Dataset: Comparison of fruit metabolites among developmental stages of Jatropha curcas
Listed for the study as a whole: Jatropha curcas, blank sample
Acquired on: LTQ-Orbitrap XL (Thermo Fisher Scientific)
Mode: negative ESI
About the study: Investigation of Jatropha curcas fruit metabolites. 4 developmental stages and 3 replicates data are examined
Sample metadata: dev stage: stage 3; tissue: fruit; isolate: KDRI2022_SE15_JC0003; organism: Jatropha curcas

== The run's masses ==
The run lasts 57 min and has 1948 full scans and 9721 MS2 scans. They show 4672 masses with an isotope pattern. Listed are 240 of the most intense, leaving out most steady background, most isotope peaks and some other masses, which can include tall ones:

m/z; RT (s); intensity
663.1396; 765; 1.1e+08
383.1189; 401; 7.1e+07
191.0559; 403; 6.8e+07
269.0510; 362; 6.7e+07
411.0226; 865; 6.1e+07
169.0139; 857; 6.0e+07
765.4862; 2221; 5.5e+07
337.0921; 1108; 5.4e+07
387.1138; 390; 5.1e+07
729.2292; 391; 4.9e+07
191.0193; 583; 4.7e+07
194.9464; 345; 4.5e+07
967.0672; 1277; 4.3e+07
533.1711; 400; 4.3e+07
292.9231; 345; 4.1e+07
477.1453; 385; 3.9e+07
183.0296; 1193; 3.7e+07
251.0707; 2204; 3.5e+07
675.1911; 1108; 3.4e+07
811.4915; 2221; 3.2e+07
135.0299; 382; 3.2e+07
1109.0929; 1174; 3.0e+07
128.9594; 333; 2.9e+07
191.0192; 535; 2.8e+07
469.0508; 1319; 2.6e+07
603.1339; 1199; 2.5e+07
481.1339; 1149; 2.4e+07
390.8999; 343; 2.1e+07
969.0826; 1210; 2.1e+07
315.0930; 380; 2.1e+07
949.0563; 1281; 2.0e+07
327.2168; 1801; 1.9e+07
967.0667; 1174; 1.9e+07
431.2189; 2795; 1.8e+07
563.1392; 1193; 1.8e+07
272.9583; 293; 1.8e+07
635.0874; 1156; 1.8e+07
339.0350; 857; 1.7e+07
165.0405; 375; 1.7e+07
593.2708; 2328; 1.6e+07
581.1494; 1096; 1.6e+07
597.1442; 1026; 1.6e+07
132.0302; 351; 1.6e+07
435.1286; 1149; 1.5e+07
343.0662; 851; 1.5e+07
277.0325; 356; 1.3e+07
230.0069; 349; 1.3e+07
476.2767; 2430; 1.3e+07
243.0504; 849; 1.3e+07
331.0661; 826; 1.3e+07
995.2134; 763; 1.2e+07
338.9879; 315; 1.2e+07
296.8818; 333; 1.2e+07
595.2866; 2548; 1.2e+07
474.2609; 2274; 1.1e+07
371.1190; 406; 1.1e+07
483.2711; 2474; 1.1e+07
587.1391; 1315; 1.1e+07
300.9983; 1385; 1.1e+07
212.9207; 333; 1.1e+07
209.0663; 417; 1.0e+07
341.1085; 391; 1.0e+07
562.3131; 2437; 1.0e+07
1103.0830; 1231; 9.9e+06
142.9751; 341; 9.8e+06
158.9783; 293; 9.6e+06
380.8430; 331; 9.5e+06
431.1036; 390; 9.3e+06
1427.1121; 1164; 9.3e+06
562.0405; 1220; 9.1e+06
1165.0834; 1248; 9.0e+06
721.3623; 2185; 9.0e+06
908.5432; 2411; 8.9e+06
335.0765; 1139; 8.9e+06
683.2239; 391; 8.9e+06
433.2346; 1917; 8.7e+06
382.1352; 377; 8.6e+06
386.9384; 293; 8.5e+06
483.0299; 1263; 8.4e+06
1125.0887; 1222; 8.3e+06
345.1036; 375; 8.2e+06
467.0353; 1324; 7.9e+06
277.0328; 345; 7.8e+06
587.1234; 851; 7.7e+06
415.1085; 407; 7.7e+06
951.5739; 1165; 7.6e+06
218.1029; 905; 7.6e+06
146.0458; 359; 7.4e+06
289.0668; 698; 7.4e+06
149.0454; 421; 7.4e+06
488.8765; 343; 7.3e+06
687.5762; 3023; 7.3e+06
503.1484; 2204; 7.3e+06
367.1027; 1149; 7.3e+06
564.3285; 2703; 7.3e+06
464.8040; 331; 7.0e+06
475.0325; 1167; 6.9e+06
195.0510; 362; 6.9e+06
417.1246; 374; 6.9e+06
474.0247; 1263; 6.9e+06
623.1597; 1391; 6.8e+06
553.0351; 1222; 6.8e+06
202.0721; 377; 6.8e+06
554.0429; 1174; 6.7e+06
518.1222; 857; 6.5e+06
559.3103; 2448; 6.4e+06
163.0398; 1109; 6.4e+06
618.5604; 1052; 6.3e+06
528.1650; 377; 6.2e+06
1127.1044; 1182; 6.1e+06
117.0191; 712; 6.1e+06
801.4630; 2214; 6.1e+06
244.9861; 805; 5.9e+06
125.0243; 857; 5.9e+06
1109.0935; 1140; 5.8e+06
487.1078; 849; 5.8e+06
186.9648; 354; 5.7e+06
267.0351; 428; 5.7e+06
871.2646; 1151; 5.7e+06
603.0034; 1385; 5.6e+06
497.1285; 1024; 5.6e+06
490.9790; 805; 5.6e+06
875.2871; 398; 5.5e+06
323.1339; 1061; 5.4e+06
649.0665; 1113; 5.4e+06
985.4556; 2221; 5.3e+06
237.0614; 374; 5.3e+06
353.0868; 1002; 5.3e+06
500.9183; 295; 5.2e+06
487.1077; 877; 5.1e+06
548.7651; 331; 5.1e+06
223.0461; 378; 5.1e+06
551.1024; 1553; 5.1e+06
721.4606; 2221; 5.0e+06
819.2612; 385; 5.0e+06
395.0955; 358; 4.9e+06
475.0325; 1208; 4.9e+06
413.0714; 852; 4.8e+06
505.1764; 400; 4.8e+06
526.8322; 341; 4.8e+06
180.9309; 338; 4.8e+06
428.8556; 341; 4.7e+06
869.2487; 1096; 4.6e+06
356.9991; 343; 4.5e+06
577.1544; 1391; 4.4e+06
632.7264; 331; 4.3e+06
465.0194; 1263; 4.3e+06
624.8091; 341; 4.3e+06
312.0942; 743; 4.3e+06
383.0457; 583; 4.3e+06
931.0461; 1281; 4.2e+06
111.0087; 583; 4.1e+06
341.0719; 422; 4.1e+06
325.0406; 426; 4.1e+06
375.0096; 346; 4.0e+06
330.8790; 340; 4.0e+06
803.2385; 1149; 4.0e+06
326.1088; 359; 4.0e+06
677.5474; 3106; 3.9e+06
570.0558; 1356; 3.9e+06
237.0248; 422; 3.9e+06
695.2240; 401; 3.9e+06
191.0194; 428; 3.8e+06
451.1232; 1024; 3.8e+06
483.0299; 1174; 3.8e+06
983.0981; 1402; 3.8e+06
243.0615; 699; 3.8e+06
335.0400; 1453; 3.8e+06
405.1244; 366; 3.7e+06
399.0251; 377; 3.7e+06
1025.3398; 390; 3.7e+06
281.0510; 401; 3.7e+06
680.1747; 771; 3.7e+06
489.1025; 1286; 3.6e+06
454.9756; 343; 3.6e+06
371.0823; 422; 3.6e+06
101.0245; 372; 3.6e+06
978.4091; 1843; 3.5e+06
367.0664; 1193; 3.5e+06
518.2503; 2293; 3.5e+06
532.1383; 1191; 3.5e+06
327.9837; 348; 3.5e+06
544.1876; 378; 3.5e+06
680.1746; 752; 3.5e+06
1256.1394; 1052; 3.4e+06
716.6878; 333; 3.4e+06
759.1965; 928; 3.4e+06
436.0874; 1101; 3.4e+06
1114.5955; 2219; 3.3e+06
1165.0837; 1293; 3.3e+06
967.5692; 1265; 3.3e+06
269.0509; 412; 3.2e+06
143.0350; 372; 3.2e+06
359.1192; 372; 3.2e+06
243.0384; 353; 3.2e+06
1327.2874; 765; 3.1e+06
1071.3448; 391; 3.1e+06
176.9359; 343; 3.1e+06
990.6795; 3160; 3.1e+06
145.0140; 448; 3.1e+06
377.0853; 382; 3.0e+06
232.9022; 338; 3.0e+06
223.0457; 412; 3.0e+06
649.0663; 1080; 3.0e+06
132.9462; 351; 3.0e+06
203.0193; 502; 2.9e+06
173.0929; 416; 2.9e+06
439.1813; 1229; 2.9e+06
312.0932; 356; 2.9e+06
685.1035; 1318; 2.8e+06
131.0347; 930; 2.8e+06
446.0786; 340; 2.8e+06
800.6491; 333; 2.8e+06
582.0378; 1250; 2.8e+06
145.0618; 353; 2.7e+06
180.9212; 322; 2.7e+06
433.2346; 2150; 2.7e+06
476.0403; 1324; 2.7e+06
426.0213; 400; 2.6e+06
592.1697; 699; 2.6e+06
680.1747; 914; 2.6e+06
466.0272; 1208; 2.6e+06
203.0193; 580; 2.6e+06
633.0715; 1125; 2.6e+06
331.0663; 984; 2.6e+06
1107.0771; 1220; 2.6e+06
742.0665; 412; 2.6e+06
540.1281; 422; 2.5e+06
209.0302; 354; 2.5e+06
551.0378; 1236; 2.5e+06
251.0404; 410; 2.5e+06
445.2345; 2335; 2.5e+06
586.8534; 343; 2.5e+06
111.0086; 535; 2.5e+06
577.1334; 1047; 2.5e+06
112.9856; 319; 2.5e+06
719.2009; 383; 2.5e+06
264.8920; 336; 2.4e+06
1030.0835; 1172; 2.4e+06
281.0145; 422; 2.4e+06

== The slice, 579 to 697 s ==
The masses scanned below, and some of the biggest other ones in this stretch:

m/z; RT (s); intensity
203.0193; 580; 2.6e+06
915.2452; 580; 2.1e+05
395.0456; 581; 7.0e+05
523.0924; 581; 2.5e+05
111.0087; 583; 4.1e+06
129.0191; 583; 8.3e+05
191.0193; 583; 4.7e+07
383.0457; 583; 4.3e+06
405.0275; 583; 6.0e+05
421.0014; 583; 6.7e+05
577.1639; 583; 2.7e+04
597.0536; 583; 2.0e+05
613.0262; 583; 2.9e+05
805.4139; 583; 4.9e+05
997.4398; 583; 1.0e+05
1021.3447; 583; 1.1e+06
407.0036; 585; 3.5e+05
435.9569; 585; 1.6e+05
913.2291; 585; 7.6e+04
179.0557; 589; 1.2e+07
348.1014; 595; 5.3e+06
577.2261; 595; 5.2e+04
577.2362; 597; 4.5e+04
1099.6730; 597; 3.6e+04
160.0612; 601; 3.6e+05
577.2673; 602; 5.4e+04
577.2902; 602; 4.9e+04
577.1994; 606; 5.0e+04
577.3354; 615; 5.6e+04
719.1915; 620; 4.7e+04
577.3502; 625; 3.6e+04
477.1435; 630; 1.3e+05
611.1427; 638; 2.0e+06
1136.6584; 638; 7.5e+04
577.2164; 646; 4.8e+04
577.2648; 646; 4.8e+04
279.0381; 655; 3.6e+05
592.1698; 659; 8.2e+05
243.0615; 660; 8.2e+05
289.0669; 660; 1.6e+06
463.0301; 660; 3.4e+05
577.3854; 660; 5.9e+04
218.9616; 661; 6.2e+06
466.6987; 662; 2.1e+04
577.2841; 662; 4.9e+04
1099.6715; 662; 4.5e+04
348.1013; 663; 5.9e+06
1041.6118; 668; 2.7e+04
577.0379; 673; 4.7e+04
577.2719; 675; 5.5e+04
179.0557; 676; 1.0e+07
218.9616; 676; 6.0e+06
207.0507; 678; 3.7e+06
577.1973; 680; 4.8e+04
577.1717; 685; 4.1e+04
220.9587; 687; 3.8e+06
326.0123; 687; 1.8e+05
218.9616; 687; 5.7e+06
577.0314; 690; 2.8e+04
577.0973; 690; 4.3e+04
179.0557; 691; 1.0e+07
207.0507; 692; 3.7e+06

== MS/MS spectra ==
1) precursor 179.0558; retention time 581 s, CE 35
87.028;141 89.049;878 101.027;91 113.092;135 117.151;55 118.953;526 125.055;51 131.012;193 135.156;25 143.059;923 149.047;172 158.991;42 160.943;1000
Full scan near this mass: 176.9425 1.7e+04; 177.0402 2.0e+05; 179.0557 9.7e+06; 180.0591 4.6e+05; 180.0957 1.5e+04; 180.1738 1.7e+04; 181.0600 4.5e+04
The ion is C6H11O6-. This ion alone may not settle the call. Much of the strong signal is not assigned to this ion.

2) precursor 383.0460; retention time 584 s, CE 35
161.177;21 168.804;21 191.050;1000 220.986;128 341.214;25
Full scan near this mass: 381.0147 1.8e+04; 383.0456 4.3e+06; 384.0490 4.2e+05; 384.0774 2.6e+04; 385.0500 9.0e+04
Tentative composition C12H15O14-. This ion alone may not settle the call. Much of the strong signal is not assigned to this ion.

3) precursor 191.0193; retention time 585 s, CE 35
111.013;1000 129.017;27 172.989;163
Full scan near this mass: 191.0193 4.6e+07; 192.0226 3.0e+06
Tentative composition C6H7O7-. Much of the strong signal is not assigned to this ion.

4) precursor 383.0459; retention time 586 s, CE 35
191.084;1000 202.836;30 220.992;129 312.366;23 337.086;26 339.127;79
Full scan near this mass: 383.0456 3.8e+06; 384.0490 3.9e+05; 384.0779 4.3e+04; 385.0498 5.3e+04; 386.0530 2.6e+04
Tentative composition C12H15O14-. This ion alone may not settle the call. Much of the strong signal is not assigned to this ion.

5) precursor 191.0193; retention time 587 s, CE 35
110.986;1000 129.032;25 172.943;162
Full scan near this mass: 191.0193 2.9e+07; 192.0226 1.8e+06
The ion is C6H7O7-. This scan alone may not settle the call. Much of the strong signal is not assigned to this ion.

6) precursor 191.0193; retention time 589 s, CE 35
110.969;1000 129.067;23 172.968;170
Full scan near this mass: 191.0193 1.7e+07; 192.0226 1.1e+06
Likely inorganic or metal-containing ion. Estimated probability 0.65.

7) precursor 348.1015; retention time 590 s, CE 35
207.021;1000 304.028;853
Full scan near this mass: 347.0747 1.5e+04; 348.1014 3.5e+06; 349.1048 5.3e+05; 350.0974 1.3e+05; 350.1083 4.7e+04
[M-H]- of C16H19N3O4S; a weak lead is Ampicillin, CC1(C)SC2C(NC(=O)C(N)c3ccccc3)C(=O)N2C1C(=O)O or something close to it. This scan alone may not settle the call. Estimated probability 0.56.
Fragment ions: m/z 207.021 C9H7N2O2S- (loss of C7H11NO2)

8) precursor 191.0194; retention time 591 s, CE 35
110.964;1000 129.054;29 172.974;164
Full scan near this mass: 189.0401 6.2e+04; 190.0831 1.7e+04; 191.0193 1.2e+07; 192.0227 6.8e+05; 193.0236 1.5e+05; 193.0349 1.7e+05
Tentative composition C6H7O7-. This scan alone may not settle the call. Much of the strong signal is not assigned to this ion.

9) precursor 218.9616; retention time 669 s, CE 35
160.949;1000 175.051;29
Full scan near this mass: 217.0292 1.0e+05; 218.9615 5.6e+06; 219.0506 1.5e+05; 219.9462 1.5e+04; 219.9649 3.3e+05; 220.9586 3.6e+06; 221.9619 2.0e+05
[M-H]- of C8H6Cl2O3; best candidate, uncertain: 2,4-Dichlorophenoxyacetic acid, O=C(O)COc1ccc(Cl)cc1Cl. Much of the strong signal is not assigned to this ion.

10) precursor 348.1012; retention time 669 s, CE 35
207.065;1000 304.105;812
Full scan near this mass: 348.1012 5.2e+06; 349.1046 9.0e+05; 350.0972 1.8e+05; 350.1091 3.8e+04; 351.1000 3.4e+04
[M-H]- of C16H19N3O4S; a weak lead is Ampicillin, CC1(C)SC2C(NC(=O)C(N)c3ccccc3)C(=O)N2C1C(=O)O or something close to it. Estimated probability 0.61.

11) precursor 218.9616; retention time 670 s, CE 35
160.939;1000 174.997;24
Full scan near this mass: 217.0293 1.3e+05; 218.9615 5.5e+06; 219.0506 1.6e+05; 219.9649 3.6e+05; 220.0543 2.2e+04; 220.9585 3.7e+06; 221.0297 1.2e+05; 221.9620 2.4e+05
The ion is C8H5Cl2O3-. This scan alone may not settle the call. Much of the strong signal is not assigned to this ion.

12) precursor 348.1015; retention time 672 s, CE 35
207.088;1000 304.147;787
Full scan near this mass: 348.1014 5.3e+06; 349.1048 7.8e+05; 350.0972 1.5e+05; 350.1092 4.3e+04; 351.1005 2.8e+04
[M-H]- of C16H19N3O4S; a weak lead is Ampicillin, CC1(C)SC2C(NC(=O)C(N)c3ccccc3)C(=O)N2C1C(=O)O or something close to it. This scan alone may not settle the call. Estimated probability 0.68.

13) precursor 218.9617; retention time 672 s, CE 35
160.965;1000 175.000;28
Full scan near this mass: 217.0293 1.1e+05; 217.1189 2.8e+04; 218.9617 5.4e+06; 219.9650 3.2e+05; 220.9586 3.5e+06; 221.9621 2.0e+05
The ion is C8H5Cl2O3-. This scan alone may not settle the call. Much of the strong signal is not assigned to this ion.

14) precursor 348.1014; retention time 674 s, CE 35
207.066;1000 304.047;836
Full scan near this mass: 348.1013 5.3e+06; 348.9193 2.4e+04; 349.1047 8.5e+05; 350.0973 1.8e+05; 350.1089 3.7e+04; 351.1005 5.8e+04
[M-H]- of C16H19N3O4S; a weak lead is Ampicillin, CC1(C)SC2C(NC(=O)C(N)c3ccccc3)C(=O)N2C1C(=O)O or something close to it. This scan alone may not settle the call. Estimated probability 0.68.
Fragment ions: m/z 207.066 C11H11O4- (loss of C5H7N3S)

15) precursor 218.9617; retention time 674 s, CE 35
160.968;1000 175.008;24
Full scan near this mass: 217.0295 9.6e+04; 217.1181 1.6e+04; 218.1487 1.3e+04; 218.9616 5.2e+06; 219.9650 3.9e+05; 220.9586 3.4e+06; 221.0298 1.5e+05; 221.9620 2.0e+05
The ion is C8H5Cl2O3-. This scan alone may not settle the call. Much of the strong signal is not assigned to this ion.

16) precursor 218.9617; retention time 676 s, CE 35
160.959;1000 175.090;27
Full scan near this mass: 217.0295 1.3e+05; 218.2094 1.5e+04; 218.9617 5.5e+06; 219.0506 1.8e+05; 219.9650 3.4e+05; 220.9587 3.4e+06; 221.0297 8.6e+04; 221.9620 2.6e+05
The ion is C8H5Cl2O3-. Much of the strong signal is not assigned to this ion.

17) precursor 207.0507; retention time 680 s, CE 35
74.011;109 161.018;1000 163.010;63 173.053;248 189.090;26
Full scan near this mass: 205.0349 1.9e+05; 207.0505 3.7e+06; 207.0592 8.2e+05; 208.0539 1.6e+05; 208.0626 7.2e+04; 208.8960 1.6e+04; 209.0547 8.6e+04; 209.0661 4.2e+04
Tentative composition C7H11O7-. This ion alone may not settle the call. Much of the strong signal is not assigned to this ion.

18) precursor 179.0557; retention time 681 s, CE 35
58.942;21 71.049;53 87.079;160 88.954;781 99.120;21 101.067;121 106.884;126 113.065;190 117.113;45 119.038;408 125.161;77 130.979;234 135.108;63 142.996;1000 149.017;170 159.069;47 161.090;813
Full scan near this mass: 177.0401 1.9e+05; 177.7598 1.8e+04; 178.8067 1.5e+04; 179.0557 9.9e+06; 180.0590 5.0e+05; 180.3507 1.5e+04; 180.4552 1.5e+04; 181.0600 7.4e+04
Tentative composition C6H11O6-. This ion alone may not settle the call. Much of the strong signal is not assigned to this ion.

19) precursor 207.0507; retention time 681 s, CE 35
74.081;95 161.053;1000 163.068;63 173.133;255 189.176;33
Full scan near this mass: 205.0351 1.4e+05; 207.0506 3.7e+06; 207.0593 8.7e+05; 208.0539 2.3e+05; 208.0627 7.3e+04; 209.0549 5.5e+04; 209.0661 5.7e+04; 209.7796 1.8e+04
Tentative composition C11H11O2S-. May be an in-source fragment. Much of the strong signal is not assigned to this ion.

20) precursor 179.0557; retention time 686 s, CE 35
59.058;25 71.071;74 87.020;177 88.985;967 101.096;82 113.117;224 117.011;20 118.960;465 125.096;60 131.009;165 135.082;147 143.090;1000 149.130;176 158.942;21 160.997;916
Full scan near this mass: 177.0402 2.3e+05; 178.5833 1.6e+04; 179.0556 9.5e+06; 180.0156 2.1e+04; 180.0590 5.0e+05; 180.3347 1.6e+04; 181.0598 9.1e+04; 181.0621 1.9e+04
The ion is C6H11O6-. This ion alone may not settle the call. Much of the strong signal is not assigned to this ion.

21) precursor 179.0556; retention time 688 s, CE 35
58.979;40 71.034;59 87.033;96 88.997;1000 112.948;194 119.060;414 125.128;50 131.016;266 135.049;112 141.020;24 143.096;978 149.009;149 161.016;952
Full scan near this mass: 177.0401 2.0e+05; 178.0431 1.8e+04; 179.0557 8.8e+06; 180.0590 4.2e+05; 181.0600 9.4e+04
Tentative composition C6H11O6-. This ion alone may not settle the call. Much of the strong signal is not assigned to this ion.

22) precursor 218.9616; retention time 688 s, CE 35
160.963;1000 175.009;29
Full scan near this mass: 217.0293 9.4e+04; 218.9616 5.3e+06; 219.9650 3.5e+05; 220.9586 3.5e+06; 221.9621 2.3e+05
The ion is C8H5Cl2O3-. Much of the strong signal is not assigned to this ion.

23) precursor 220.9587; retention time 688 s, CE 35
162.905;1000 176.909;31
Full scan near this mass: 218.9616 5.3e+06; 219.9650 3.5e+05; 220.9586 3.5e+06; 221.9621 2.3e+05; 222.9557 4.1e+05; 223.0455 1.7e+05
Tentative composition C8H5Cl2O3-. What was isolated is the M+2 isotope of that ion.

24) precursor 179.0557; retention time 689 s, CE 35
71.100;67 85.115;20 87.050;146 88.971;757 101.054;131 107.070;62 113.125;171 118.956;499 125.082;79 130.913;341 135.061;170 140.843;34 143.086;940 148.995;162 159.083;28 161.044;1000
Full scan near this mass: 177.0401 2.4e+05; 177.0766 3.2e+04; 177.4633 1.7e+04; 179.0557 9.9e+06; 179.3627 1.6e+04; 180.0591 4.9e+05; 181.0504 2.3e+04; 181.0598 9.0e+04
Tentative composition C6H11O6-. This ion alone may not settle the call. Much of the strong signal is not assigned to this ion.

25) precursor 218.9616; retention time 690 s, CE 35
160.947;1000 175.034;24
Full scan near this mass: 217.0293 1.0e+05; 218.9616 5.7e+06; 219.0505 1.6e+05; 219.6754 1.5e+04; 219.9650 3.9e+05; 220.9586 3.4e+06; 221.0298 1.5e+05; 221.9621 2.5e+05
Tentative composition C8H5Cl2O3-. This scan alone may not settle the call. Much of the strong signal is not assigned to this ion.

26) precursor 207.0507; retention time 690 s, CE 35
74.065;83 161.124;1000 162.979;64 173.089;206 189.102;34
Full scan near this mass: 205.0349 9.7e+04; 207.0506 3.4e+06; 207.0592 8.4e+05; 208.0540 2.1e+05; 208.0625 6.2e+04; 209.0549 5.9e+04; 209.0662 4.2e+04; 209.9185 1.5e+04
The ion is C7H11O7-. This ion alone may not settle the call. Much of the strong signal is not assigned to this ion.

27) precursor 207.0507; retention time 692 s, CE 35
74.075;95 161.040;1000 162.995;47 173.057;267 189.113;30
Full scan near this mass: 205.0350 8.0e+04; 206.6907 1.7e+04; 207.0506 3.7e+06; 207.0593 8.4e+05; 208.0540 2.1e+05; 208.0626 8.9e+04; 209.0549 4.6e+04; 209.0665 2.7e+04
The ion is C7H11O7-. This ion alone may not settle the call. Much of the strong signal is not assigned to this ion.

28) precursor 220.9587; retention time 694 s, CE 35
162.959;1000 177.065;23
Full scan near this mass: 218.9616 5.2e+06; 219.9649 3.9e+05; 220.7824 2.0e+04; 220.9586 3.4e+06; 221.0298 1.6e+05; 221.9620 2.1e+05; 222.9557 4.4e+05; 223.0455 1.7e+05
Tentative composition C8H5Cl2O3-. What was isolated is the M+2 isotope of that ion.

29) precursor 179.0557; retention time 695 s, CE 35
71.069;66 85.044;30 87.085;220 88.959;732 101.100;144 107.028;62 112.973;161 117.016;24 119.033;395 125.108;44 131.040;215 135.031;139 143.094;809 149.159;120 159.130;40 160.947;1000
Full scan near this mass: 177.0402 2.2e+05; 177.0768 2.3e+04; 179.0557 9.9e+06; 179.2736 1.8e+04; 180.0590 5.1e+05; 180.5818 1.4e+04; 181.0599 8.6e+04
The ion is C6H11O6-. This ion alone may not settle the call. Much of the strong signal is not assigned to this ion.

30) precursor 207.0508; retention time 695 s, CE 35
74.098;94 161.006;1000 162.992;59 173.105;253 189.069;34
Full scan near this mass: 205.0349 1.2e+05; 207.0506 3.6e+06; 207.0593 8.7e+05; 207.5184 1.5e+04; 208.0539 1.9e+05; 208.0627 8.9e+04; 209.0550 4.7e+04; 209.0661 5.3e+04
The ion is C7H11O7-. This ion alone may not settle the call. Much of the strong signal is not assigned to this ion.

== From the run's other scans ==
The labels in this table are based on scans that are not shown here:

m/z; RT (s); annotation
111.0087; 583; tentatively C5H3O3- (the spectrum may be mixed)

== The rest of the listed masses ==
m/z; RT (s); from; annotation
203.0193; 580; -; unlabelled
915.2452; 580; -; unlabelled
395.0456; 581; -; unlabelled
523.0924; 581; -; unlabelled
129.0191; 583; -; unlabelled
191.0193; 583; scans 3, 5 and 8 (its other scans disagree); tentatively C6H7O7- (the spectrum may be mixed)
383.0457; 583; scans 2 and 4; tentatively C12H15O14- (the spectrum may be mixed)
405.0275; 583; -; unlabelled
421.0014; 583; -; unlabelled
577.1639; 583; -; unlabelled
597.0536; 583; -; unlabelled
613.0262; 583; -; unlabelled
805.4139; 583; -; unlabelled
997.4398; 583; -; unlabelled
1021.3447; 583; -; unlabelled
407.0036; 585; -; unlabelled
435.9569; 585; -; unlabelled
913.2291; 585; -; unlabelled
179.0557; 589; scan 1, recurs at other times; probably C6H11O6- (the spectrum may be mixed) (perhaps background, or a peak's tail)
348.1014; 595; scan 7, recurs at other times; tentatively Ampicillin or an isomer, C16H19N3O4S [M-H]- (perhaps background, or a peak's tail)
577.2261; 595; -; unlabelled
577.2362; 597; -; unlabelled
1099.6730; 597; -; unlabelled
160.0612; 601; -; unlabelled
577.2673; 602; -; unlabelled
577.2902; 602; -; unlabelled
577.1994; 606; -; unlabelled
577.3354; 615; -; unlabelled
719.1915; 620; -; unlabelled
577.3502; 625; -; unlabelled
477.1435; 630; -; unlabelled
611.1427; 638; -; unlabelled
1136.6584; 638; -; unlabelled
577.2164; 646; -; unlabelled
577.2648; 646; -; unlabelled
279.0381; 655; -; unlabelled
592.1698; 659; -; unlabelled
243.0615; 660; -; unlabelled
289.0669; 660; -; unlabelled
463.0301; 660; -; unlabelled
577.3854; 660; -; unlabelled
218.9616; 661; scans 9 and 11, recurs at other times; tentatively 2,4-Dichlorophenoxyacetic acid, C8H6Cl2O3 [M-H]- (the spectrum may be mixed) (perhaps background, or a peak's tail)
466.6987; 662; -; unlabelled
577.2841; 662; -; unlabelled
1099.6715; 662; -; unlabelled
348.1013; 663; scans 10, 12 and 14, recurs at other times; tentatively Ampicillin or an isomer, C16H19N3O4S [M-H]- (perhaps background, or a peak's tail)
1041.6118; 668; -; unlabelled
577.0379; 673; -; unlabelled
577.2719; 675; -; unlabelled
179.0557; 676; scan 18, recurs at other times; tentatively C6H11O6- (the spectrum may be mixed) (perhaps background, or a peak's tail)
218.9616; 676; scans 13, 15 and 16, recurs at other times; probably C8H5Cl2O3- (the spectrum may be mixed) (perhaps background, or a peak's tail)
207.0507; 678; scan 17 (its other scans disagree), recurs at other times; tentatively C7H11O7- (the spectrum may be mixed) (perhaps background, or a peak's tail)
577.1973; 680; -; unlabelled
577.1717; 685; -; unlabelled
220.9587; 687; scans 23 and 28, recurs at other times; perhaps an isotope peak of C8H5Cl2O3- (perhaps background, or a peak's tail)
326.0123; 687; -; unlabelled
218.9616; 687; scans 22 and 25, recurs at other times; probably C8H5Cl2O3- (the spectrum may be mixed) (perhaps background, or a peak's tail)
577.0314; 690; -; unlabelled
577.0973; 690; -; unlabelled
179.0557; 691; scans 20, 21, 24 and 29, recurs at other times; probably C6H11O6- (the spectrum may be mixed) (perhaps background, or a peak's tail)
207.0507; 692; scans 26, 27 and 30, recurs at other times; probably C7H11O7- (the spectrum may be mixed) (perhaps background, or a peak's tail)